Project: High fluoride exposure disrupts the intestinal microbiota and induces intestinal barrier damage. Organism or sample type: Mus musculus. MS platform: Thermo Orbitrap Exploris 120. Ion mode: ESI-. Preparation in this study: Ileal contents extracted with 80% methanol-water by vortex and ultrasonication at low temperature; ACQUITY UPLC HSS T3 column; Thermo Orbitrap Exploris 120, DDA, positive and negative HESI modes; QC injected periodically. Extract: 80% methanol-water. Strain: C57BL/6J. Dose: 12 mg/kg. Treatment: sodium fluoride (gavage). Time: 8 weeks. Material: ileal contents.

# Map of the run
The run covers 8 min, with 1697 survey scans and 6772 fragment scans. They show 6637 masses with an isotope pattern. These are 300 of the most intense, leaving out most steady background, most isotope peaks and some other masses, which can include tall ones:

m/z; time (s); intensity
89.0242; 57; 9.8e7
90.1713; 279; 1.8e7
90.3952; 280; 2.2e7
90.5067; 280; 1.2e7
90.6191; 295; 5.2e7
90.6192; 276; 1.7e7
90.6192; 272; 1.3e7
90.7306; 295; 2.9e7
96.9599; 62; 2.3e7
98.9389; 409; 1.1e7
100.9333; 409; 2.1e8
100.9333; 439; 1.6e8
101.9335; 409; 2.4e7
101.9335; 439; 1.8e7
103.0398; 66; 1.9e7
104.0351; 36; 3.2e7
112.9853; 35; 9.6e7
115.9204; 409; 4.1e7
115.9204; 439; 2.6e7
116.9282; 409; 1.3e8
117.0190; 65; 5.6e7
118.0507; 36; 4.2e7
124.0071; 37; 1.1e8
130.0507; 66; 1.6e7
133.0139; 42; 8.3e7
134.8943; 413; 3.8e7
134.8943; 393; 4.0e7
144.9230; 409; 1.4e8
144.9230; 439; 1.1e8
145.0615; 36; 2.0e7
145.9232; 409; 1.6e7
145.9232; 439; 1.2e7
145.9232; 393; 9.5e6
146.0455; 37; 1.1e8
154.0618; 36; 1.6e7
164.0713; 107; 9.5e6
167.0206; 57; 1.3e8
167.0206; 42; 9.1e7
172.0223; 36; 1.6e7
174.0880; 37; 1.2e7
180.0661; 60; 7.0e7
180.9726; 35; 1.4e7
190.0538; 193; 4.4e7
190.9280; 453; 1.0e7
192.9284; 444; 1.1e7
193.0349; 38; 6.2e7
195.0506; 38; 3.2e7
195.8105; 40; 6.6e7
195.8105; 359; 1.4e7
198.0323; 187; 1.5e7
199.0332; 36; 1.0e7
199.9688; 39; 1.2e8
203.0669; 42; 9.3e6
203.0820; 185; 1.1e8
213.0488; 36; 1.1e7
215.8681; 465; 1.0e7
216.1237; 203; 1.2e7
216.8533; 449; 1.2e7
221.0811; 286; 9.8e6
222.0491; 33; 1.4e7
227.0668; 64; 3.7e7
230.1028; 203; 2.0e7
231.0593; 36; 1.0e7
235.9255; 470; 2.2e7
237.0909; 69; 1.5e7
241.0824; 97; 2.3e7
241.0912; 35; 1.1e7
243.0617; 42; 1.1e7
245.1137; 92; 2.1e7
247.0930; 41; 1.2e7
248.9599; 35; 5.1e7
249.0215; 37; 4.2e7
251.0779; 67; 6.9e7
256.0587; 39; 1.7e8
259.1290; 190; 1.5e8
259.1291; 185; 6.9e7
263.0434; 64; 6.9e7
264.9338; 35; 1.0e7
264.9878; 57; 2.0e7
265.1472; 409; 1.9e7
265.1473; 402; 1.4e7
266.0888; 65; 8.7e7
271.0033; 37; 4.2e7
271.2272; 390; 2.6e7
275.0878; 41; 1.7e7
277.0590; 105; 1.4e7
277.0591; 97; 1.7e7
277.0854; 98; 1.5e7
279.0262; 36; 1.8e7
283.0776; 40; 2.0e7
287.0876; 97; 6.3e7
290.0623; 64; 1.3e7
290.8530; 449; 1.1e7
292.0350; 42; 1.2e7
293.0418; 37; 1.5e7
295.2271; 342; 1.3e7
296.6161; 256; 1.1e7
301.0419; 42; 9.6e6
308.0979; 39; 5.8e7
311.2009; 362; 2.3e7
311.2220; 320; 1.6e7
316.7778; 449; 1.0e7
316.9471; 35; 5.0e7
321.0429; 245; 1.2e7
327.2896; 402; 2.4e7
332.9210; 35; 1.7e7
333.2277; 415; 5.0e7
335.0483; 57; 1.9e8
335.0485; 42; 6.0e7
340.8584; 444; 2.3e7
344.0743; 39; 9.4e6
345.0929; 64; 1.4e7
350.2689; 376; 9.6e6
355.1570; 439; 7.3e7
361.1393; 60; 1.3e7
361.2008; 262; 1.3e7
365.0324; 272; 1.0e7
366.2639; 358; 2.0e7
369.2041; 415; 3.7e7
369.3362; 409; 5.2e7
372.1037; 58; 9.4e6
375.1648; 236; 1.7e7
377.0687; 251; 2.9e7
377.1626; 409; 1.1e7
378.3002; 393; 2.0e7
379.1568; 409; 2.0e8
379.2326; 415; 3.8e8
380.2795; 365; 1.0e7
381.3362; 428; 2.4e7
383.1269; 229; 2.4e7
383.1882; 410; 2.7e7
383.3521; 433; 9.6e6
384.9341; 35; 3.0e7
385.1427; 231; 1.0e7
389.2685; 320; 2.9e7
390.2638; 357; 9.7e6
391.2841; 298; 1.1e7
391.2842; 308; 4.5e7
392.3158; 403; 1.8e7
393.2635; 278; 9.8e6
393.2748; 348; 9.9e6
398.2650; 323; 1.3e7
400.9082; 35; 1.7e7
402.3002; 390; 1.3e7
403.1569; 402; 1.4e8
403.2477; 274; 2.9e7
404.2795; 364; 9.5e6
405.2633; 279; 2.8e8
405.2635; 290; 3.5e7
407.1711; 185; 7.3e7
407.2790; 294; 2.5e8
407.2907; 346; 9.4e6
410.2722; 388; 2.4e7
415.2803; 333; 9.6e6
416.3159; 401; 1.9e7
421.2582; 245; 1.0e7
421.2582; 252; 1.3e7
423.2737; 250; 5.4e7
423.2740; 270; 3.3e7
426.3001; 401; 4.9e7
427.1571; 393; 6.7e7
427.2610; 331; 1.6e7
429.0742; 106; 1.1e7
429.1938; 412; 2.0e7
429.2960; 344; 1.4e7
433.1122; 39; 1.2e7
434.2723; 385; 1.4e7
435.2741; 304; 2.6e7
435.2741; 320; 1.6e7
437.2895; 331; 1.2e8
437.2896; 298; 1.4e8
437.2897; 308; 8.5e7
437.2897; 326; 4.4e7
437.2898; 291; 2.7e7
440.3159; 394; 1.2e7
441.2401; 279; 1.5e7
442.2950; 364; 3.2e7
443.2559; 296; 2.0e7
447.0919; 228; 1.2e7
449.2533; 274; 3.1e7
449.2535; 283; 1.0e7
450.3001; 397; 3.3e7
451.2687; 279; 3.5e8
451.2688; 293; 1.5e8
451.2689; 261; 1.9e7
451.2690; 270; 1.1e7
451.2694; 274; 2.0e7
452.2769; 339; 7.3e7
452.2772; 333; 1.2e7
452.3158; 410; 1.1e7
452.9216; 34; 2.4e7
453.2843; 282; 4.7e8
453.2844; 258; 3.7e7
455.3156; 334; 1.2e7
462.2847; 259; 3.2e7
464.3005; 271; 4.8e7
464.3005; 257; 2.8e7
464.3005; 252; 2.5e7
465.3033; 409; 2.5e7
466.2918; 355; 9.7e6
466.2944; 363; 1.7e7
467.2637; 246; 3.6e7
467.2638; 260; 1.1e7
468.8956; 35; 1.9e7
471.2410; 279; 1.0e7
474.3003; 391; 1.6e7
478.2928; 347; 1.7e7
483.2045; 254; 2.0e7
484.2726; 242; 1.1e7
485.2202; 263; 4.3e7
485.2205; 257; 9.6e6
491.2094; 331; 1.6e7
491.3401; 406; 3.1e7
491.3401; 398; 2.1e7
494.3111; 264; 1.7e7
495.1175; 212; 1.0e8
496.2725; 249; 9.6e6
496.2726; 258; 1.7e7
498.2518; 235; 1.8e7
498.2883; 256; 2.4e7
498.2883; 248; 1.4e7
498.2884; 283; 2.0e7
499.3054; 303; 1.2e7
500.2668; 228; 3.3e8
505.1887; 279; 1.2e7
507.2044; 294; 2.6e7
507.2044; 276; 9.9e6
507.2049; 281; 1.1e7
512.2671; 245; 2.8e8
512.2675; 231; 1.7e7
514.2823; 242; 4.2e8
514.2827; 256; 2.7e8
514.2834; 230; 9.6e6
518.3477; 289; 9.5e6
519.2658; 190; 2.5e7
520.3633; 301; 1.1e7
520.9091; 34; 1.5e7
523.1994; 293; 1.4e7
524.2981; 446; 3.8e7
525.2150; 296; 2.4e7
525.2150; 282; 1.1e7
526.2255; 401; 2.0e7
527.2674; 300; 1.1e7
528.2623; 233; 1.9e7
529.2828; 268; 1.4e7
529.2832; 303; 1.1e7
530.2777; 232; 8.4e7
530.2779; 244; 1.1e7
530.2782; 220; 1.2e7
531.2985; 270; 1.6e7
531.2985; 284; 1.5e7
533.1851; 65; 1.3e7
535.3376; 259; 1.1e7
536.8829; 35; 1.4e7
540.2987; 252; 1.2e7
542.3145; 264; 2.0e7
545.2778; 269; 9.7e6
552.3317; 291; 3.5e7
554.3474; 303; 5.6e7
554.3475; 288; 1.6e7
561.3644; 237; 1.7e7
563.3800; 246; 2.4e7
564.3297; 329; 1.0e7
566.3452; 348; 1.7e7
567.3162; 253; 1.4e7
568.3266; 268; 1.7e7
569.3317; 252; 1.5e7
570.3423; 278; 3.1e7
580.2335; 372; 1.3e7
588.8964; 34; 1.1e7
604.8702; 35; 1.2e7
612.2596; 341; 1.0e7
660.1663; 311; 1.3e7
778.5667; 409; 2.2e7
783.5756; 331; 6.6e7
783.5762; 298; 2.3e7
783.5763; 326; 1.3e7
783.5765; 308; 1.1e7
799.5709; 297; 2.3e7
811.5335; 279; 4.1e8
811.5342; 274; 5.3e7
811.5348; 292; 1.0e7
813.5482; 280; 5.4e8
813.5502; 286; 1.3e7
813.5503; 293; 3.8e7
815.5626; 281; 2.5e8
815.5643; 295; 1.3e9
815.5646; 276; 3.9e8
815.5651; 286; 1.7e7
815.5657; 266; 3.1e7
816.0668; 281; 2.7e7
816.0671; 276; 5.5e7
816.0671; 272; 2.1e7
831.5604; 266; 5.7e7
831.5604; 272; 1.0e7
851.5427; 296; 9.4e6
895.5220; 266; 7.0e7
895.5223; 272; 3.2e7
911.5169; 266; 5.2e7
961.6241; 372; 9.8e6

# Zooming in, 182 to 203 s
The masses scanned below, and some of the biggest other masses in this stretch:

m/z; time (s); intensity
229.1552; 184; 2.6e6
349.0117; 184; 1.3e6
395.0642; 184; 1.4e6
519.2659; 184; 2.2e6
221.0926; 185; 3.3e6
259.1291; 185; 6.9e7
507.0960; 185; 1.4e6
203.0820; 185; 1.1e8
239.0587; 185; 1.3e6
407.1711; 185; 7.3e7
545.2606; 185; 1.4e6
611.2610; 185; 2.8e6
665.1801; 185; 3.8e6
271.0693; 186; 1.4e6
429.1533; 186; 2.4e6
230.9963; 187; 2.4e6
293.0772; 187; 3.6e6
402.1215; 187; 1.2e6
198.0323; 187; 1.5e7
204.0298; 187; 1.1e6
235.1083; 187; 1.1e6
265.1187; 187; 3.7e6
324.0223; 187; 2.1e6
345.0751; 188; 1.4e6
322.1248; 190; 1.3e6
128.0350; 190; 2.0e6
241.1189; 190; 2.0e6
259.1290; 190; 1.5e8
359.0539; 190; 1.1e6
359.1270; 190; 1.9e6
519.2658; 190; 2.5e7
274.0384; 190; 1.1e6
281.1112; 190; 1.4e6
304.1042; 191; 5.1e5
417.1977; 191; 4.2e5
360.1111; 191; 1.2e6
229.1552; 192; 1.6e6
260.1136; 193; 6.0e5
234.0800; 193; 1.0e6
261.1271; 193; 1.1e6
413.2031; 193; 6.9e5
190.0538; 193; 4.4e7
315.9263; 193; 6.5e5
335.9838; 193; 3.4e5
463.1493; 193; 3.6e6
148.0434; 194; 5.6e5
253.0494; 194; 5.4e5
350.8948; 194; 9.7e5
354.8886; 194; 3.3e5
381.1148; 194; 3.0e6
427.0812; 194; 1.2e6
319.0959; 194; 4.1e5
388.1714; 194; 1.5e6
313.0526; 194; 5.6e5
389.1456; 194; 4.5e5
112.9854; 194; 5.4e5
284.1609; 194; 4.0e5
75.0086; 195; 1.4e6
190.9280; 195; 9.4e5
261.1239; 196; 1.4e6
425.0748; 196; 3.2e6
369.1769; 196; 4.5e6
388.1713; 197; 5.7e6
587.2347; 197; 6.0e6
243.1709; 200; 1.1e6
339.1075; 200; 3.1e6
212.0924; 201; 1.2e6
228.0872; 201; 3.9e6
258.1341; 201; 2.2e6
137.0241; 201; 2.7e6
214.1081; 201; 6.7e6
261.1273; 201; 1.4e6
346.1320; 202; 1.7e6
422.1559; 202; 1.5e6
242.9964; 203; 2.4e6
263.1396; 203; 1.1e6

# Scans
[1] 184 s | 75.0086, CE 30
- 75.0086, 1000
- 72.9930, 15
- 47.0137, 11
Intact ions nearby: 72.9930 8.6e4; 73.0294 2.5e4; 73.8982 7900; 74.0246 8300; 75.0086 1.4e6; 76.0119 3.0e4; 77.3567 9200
The ion is C2H3O3-. This scan alone may not settle the call.

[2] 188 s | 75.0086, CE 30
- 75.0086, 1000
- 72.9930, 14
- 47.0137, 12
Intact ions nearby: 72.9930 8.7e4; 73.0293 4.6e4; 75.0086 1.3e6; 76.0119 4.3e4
The ion is C2H3O3-. This scan alone may not settle the call.

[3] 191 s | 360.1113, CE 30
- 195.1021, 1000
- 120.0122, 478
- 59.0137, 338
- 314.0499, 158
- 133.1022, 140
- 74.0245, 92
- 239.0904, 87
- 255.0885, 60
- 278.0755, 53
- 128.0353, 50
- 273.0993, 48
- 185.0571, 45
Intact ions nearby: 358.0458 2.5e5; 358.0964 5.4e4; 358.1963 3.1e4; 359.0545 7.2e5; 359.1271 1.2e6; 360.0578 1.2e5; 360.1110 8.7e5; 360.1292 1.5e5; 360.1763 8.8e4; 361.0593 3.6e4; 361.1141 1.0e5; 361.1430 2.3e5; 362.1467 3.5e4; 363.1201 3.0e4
No formula scored well. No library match.

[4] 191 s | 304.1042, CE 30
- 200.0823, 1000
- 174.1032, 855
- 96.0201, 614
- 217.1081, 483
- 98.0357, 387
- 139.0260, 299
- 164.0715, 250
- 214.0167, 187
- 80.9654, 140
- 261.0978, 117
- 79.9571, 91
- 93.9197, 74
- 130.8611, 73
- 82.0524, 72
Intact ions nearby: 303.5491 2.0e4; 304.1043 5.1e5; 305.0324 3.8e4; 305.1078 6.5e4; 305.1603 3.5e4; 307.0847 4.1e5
Losses from the precursor: HNCO to 261.0978. No formula scored well. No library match.

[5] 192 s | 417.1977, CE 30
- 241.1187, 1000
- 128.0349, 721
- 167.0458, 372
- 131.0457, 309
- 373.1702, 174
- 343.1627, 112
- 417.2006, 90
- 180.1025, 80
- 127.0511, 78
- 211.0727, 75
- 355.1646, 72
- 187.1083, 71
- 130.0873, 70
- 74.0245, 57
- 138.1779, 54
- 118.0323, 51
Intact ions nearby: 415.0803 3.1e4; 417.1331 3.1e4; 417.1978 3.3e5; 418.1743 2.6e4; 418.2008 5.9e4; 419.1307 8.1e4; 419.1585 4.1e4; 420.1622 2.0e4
No formula scored well. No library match.

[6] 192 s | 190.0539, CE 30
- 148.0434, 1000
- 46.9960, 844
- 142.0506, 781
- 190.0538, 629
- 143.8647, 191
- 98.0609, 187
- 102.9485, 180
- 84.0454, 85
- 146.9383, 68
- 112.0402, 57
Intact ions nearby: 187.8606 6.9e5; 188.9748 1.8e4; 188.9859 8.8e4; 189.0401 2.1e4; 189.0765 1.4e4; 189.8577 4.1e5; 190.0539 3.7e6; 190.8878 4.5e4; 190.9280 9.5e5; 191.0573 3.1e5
C7H13NO3S, seen as [M-H]-. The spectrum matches N-acetyl-dl-methionine, CSCCC(NC(C)=O)C(=O)O (MSI level 2). Belongs to Organic acids and derivatives > Carboxylic acids and derivatives.
Fragment ions:
190.0538 = C7H12NO3S- (precursor)
148.0434 = C5H10NO2S- (C2H2O lost)
142.0506 = C6H8NO3- (CH4S lost)
112.0402 = C5H6NO2- (C2H6OS lost)
98.0609 = C5H8NO- (C2H4O2S lost)
84.0454 = C4H6NO-
46.9960 = CH3S-

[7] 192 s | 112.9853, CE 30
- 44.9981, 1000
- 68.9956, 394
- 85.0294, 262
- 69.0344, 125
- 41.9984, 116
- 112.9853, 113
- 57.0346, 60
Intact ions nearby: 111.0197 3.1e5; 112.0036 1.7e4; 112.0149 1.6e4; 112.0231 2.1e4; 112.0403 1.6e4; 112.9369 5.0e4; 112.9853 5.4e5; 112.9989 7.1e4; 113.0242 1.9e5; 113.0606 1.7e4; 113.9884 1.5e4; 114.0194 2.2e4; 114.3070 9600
Likely formula C2HF3O2 ([M-H]-, ion C2F3O2-). Some main peaks are unassigned, so the spectrum may be mixed.

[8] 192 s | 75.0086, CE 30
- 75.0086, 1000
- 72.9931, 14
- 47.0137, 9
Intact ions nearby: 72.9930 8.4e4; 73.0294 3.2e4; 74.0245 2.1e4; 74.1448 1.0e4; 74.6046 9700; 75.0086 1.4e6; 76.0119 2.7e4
The ion is C2H3O3-. This scan alone may not settle the call.

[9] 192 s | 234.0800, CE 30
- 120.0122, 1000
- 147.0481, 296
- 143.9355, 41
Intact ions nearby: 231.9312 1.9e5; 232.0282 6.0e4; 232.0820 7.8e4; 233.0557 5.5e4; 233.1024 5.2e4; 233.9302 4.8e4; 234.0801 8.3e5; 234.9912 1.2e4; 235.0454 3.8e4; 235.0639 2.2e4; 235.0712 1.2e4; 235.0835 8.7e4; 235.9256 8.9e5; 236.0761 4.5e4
Likely formula C9H17NO4S ([M-H]-, ion C9H16NO4S-). (p = 0.99). Likely class: Carboxylic acids and derivatives.
Fragment ions:
147.0481 = C6H11O2S- (C3H5NO2 lost)
120.0122 = C3H6NO2S-

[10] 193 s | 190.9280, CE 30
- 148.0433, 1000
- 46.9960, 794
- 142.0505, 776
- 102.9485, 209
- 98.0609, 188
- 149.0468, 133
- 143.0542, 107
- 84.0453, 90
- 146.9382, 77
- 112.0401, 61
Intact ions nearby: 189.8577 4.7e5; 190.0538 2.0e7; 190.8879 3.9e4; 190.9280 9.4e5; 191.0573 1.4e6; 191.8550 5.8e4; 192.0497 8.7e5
Reads as inorganic or metal-containing ion. This scan alone may not settle the call. (p = 0.78) The spectrum may be mixed.

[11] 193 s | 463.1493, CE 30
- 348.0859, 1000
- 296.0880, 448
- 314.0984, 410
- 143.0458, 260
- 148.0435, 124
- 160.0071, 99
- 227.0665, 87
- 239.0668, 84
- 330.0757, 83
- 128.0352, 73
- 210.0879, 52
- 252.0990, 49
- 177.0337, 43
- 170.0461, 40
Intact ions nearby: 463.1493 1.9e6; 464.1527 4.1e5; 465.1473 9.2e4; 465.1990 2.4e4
Tentative formulas, best first: C17H27N4O9S- 0.77. If right, neutral C17H28N4O9S, [M-H]-. Assuming C17H27N4O9S-: peaks explained: 348.0859 C12H18N3O7S-, 330.0757 C12H16N3O6S-, 314.0984 C12H16N3O7-, 296.0880 C12H14N3O6-, 252.0990 C11H14N3O4-, 239.0668 C10H11N2O5-, 227.0665 C9H11N2O5-, 210.0879 C9H12N3O3-, 170.0461 C7H8NO4-, 160.0071 C5H6NO3S-, 148.0435 C5H10NO2S-, 143.0458 C5H7N2O3-, 128.0352 C5H6NO3-. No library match.

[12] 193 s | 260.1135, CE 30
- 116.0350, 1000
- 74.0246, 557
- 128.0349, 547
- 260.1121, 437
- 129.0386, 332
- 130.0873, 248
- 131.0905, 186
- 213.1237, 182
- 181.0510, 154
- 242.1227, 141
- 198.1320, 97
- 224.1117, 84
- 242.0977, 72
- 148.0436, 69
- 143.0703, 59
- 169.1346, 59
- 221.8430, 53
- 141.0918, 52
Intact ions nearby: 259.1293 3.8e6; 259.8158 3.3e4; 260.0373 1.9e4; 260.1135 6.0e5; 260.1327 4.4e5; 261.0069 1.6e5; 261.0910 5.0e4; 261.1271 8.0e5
Likely formula C11H19NO6 ([M-H]-, ion C11H18NO6-). (p = 0.98). Likely class: Carboxylic acids and derivatives.
Fragment ions:
260.1121 = C11H18NO6- (precursor)
181.0510 = C9H9O4-
143.0703 = C7H11O3-
141.0918 = C8H13O2-
130.0873 = C6H12NO2-
128.0349 = C5H6NO3-
116.0350 = C4H6NO3-
74.0246 = C2H4NO2-
Candidates for C11H19NO6 [M-H]-, with the chance of each:
O=C(O)CCCCCC(O)CC(=O)NCC(=O)O (in silico), p=0.15
something else, p=0.85

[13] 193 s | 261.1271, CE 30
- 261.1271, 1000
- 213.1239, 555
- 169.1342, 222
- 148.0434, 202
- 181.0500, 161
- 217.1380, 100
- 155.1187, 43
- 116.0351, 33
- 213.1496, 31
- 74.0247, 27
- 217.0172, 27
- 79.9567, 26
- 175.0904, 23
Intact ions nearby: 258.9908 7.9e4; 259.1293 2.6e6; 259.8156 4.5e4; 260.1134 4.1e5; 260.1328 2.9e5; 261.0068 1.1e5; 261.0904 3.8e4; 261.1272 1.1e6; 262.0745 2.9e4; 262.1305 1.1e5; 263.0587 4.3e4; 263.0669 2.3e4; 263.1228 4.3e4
[M-H]- of C11H22N2O3S; a weak lead is Leu-met, CSCCC(NC(=O)C(N)CC(C)C)C(=O)O or something close to it. (p = 0.52). Likely class: Carboxylic acids and derivatives.
Fragment ions:
261.1271 = C11H21N2O3S- (precursor)
217.1380 = C10H21N2OS- (CO2 lost)
213.1239 = C10H17N2O3- (CH4S lost)
175.0904 = C7H15N2OS- (C4H6O2 lost)
169.1342 = C9H17N2O- (C2H4O2S lost)
155.1187 = C8H15N2O-
148.0434 = C5H10NO2S-
116.0351 = C4H6NO3-
74.0247 = C2H4NO2-
Candidates for C11H22N2O3S [M-H]-, with the chance of each:
H-Ile-Met-OH, CCC(C)C(N)C(=O)NC(CCSC)C(=O)O, p=0.18
Leu-met, CSCCC(NC(=O)C(N)CC(C)C)C(=O)O, p=0.18
something else, p=0.64

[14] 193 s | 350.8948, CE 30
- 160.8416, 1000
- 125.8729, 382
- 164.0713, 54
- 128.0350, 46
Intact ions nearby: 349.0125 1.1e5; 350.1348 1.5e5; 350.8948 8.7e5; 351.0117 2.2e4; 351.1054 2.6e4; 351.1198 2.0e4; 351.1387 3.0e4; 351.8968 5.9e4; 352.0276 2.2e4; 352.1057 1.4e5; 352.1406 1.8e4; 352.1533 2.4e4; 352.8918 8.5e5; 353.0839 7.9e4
Reads as inorganic or metal-containing ion. (p = 0.80)

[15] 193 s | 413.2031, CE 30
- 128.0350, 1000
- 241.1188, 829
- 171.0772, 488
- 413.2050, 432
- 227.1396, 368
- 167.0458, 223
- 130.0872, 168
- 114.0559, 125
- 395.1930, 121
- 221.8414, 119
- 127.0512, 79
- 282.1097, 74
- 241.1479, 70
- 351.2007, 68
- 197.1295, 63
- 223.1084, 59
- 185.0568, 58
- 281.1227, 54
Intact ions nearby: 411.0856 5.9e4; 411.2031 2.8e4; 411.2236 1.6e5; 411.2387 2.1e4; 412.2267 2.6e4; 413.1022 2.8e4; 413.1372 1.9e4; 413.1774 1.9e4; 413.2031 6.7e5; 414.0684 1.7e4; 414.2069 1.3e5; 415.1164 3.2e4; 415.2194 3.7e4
Best ion formula, uncertain: C18H29N4O7-. (p = 0.70).
Fragment ions:
413.2050 = C18H29N4O7- (precursor)
395.1930 = C18H27N4O6- (H2O lost)
282.1097 = C12H16N3O5-
241.1188 = C11H17N2O4-
227.1396 = C11H19N2O3-
223.1084 = C11H15N2O3-
197.1295 = C10H17N2O2-
185.0568 = C7H9N2O4-
171.0772 = C7H11N2O3-
167.0458 = C7H7N2O3-
130.0872 = C6H12NO2-
128.0350 = C5H6NO3-
127.0512 = C5H7N2O2-
114.0559 = C5H8NO2-

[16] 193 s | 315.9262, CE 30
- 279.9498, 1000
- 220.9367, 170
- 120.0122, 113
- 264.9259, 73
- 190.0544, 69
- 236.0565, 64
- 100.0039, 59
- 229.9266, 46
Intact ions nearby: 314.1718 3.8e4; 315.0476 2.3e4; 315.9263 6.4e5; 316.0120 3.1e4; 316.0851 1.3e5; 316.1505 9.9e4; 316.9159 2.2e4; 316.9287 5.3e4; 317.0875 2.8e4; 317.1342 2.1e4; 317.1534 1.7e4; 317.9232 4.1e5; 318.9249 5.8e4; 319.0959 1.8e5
Reads as inorganic or metal-containing ion. (p = 0.80)

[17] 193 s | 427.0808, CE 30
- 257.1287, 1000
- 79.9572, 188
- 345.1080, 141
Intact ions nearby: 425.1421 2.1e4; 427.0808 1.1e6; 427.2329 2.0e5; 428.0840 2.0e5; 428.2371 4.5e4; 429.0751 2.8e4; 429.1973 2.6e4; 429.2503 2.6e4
The ion is best explained as C17H19N2O9S-.
Fragment ions:
345.1080 = C17H17N2O6- (H2O3S lost)
257.1287 = C15H17N2O2-

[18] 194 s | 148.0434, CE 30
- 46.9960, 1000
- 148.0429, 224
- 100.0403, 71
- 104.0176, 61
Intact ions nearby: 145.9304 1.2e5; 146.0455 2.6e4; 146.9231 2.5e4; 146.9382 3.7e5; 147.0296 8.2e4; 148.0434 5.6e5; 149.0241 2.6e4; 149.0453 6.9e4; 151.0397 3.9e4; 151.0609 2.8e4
Appears at about the same time as scan 6, whose fragments include this mass, so it may be a piece formed before the scan. Without that clue: Likely formula C5H11NO2S ([M-H]-, ion C5H10NO2S-). (p = 0.87).
Fragment ions:
148.0429 = C5H10NO2S- (precursor)
104.0176 = C3H6NOS- (C2H4O lost)
100.0403 = C4H6NO2- (CH4S lost)
46.9960 = CH3S-
Candidates for C5H11NO2S [M-H]-, with the chance of each:
Methionine, CSCCC(N)C(=O)O, p=0.22
something else, p=0.78

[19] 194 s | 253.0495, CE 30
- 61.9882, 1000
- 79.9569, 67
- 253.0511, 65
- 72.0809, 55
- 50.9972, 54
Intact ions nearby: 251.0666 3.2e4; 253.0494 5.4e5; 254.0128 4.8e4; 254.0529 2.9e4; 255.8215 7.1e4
Comes out with scan 6, and together they fit one molecule, C7H13NO3S, as [M-H]- there and [M+NO3]- here. That would make the ion C7H13N2O6S-.
Fragment ions:
253.0511 = C7H13N2O6S- (precursor)
72.0809 = C4H10N-

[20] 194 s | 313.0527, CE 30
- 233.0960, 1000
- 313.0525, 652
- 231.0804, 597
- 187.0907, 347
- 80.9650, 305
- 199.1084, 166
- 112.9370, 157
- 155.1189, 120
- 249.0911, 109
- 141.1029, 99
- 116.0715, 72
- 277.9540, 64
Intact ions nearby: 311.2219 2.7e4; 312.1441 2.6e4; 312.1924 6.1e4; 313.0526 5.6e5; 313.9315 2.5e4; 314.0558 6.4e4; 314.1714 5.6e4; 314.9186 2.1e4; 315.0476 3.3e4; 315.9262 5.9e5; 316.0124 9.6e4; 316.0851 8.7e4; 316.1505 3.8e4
The ion is C9H17N2O6S2-. (p = 1.00). Likely class: Carboxylic acids and derivatives.
Fragment ions:
313.0525 = C9H17N2O6S2- (precursor)
249.0911 = C9H17N2O4S- (O2S lost)
233.0960 = C9H17N2O3S- (SO3 lost)
231.0804 = C9H15N2O3S- (H2O3S lost)
199.1084 = C9H15N2O3-
187.0907 = C8H15N2OS-
155.1189 = C8H15N2O-
141.1029 = C7H13N2O-
116.0715 = C5H10NO2-
112.9370 = HO3S2-
80.9650 = HO3S-

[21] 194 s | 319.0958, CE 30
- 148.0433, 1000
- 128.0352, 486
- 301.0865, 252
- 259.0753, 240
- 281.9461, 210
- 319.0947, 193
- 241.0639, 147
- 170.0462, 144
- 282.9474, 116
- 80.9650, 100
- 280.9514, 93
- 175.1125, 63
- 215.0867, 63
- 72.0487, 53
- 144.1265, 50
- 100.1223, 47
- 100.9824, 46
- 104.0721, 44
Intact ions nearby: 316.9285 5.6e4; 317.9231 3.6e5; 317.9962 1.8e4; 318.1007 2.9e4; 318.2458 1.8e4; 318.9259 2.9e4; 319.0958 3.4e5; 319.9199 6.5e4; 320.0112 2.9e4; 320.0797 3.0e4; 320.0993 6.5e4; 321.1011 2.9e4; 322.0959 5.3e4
The ion is C12H19N2O6S-. (p = 1.00).
Fragment ions:
319.0947 = C12H19N2O6S- (precursor)
301.0865 = C12H17N2O5S- (H2O lost)
259.0753 = C10H15N2O4S- (C2H4O2 lost)
241.0639 = C10H13N2O3S- (C2H6O3 lost)
175.1125 = C12H15O-
170.0462 = C7H8NO4-
148.0433 = C5H10NO2S-
128.0352 = C5H6NO3-
104.0721 = C4H10NO2-
80.9650 = HO3S-

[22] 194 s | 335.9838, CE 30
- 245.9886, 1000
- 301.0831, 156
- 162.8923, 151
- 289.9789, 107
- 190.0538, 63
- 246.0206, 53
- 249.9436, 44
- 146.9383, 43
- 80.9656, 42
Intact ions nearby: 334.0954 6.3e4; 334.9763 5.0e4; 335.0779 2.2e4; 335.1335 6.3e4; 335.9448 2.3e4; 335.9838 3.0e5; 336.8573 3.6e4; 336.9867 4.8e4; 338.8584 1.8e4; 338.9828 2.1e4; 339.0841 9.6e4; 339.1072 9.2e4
Best ion formula, uncertain: C9H6NO13-. (p = 0.61).
Fragment ions:
245.9886 = C7H4NO9- (C2H2O4 lost)

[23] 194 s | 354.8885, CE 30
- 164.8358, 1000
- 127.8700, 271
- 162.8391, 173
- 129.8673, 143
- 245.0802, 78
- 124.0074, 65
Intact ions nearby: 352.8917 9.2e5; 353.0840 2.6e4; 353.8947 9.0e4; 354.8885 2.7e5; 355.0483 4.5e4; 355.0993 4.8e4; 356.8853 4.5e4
Reads as inorganic or metal-containing ion. (p = 0.80)

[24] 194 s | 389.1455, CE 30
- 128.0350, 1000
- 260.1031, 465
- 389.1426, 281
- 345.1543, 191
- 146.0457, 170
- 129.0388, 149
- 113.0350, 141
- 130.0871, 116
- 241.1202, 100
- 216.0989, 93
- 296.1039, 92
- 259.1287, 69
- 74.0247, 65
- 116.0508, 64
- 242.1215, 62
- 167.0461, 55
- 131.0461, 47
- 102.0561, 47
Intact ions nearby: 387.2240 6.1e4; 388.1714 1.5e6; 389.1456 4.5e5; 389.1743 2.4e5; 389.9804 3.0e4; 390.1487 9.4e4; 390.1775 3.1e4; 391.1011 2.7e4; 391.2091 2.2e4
The ion is C18H21N4O6-. (p = 1.00).
Fragment ions:
389.1426 = C18H21N4O6- (precursor)
296.1039 = C16H14N3O3- (C2H7NO3 lost)
260.1031 = C13H14N3O3-
216.0989 = C8H14N3O4-
167.0461 = C7H7N2O3-
146.0457 = C5H8NO4-
130.0871 = C6H12NO2-
128.0350 = C5H6NO3-
116.0508 = C8H6N-
113.0350 = C4H5N2O2-
102.0561 = C4H8NO2-
74.0247 = C2H4NO2-

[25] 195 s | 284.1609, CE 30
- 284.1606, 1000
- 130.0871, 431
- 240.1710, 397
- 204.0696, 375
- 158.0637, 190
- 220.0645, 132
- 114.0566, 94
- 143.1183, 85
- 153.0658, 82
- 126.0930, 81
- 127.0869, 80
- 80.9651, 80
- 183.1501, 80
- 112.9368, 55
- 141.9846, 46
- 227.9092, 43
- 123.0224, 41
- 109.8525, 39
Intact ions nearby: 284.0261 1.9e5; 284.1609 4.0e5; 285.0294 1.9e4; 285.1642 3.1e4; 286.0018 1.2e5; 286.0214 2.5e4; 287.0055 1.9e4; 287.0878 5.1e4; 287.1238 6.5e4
Likely formula C13H23N3O4 ([M-H]-, ion C13H22N3O4-). (p = 0.96).
Fragment ions:
284.1606 = C13H22N3O4- (precursor)
240.1710 = C12H22N3O2- (CO2 lost)
183.1501 = C10H19N2O-
153.0658 = C7H9N2O2-
143.1183 = C7H15N2O-
130.0871 = C6H12NO2-
127.0869 = C6H11N2O-
126.0930 = C7H12NO-
114.0566 = C5H8NO2-
Candidates for C13H23N3O4 [M-H]-, with the chance of each:
Pro-Gly-Ile, CCC(C)C(NC(=O)CNC(=O)C1CCCN1)C(=O)O, p=0.18
something else, p=0.82

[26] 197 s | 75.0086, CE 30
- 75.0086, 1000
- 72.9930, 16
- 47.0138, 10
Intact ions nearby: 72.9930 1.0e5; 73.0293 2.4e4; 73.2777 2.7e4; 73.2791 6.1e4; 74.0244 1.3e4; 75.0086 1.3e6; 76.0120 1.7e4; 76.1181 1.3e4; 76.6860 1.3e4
The ion is C2H3O3-. This scan alone may not settle the call.

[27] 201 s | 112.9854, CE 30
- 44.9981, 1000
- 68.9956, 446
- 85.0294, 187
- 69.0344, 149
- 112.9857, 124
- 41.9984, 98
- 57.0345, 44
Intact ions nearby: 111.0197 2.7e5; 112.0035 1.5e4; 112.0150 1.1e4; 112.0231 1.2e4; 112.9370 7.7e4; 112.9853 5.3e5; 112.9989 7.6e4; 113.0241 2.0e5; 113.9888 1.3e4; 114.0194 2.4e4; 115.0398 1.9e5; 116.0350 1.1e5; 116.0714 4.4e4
Likely formula C2HF3O2 ([M-H]-, ion C2F3O2-). Some main peaks are unassigned, so the spectrum may be mixed.

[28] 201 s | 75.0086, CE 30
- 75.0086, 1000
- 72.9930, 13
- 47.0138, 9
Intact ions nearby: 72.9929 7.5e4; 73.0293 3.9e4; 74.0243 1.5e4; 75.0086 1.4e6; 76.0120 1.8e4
The ion is C2H3O3-. This scan alone may not settle the call.

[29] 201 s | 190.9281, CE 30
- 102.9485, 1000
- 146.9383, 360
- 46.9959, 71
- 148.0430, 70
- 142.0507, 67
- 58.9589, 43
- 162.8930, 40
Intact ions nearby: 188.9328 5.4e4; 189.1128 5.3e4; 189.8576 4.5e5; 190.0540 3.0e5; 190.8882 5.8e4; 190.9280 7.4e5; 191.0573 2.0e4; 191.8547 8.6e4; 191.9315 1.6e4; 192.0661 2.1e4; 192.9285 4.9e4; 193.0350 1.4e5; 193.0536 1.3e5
Reads as inorganic or metal-containing ion. (p = 0.80)

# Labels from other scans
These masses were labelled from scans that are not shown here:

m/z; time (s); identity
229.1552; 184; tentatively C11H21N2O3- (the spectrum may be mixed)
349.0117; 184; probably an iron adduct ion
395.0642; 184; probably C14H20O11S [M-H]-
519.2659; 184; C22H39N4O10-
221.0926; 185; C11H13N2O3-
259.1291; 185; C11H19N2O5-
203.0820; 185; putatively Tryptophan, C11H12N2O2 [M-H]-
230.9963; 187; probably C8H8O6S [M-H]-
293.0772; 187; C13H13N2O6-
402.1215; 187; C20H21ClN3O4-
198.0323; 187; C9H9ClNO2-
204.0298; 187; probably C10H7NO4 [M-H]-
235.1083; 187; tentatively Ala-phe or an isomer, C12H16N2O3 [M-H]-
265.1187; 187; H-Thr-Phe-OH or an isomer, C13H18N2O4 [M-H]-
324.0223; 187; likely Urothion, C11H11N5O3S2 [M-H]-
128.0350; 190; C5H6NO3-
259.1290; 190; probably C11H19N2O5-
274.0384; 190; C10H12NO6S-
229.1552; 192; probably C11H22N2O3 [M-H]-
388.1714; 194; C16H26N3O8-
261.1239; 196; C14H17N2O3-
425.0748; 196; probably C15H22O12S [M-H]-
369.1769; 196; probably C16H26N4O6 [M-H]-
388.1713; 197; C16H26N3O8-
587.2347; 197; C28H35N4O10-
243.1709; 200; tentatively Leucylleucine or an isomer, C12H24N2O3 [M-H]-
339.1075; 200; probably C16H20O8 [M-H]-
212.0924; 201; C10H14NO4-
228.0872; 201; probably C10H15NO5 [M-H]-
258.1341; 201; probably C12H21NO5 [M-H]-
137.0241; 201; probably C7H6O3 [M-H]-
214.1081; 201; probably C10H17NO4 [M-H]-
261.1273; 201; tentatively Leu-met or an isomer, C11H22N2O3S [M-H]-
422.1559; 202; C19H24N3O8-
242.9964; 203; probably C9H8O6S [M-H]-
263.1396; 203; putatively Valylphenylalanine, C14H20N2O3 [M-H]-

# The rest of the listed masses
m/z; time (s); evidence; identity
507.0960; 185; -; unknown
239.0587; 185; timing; probably [M+Cl]- of the molecule that gives 203.0820 (putatively Tryptophan)
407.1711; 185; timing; probably [2M-H]- of the molecule that gives 203.0820 (putatively Tryptophan)
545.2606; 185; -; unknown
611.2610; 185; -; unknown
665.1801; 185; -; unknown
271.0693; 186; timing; probably [M-H+HCOONa]- of the molecule that gives 203.0820 (putatively Tryptophan)
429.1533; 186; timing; probably [2M+Na-2H]- of the molecule that gives 203.0820 (putatively Tryptophan)
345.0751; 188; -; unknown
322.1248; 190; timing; probably [M+NO3]- of the molecule that gives 259.1290 (C11H20N2O5)
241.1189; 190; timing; probably [M-H-H2O]- of the molecule that gives 259.1290 (C11H20N2O5)
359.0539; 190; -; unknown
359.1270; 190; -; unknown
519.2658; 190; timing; probably [2M-H]- of the molecule that gives 259.1290 (C11H20N2O5)
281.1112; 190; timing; probably [M+Na-2H]- of the molecule that gives 259.1290 (C11H20N2O5)
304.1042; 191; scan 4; unknown
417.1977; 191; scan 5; unknown
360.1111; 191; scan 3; unknown
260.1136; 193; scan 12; probably C11H19NO6 [M-H]-
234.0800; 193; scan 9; probably C9H17NO4S [M-H]-
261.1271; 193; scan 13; tentatively Leu-met or an isomer, C11H22N2O3S [M-H]-
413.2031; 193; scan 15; tentatively C18H29N4O7-
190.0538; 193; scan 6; putatively N-acetyl-dl-methionine, C7H13NO3S [M-H]-
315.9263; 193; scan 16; probably an inorganic or metal-containing ion
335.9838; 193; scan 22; tentatively C9H6NO13-
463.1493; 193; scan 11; unknown
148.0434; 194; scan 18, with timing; C5H10NO2S-, probably an in-source fragment of the molecule that gives 190.0538 (putatively N-acetyl-dl-methionine)
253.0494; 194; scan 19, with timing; probably [M+NO3]- of the molecule that gives 190.0538 (putatively N-acetyl-dl-methionine)
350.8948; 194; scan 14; probably an inorganic or metal-containing ion
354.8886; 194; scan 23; probably an inorganic or metal-containing ion
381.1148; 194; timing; probably [2M-H]- of the molecule that gives 190.0538 (putatively N-acetyl-dl-methionine)
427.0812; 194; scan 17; C17H19N2O9S-
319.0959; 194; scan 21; C12H19N2O6S-
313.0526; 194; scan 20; C9H17N2O6S2-
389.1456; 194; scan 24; C18H21N4O6-
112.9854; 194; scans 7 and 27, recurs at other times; probably C2HF3O2 [M-H]- (the spectrum may be mixed) (perhaps background, or a peak's tail)
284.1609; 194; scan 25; probably C13H23N3O4 [M-H]-
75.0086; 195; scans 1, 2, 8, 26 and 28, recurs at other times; probably C2H3O3- (perhaps background, or a peak's tail)
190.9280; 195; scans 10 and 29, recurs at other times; probably an inorganic or metal-containing ion (perhaps background, or a peak's tail)
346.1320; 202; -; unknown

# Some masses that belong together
- At 185 s, 5 masses probably come from one molecule, putatively Tryptophan (C11H12N2O2): 203.0820 [M-H]-, 239.0587 [M+Cl]-, 271.0693 [M-H+HCOONa]-, 407.1711 [2M-H]- and 429.1533 [2M+Na-2H]-.
- At 190 s, 5 masses probably come from one molecule, C11H20N2O5: 259.1290 [M-H]-, 322.1248 [M+NO3]-, 281.1112 [M+Na-2H]-, 241.1189 [M-H-H2O]- and 519.2658 [2M-H]-.
- At 193 s, 4 masses probably come from one molecule, putatively N-acetyl-dl-methionine (C7H13NO3S): 190.0538 [M-H]-, 253.0494 [M+NO3]-, 381.1148 [2M-H]- and 148.0434 fragment.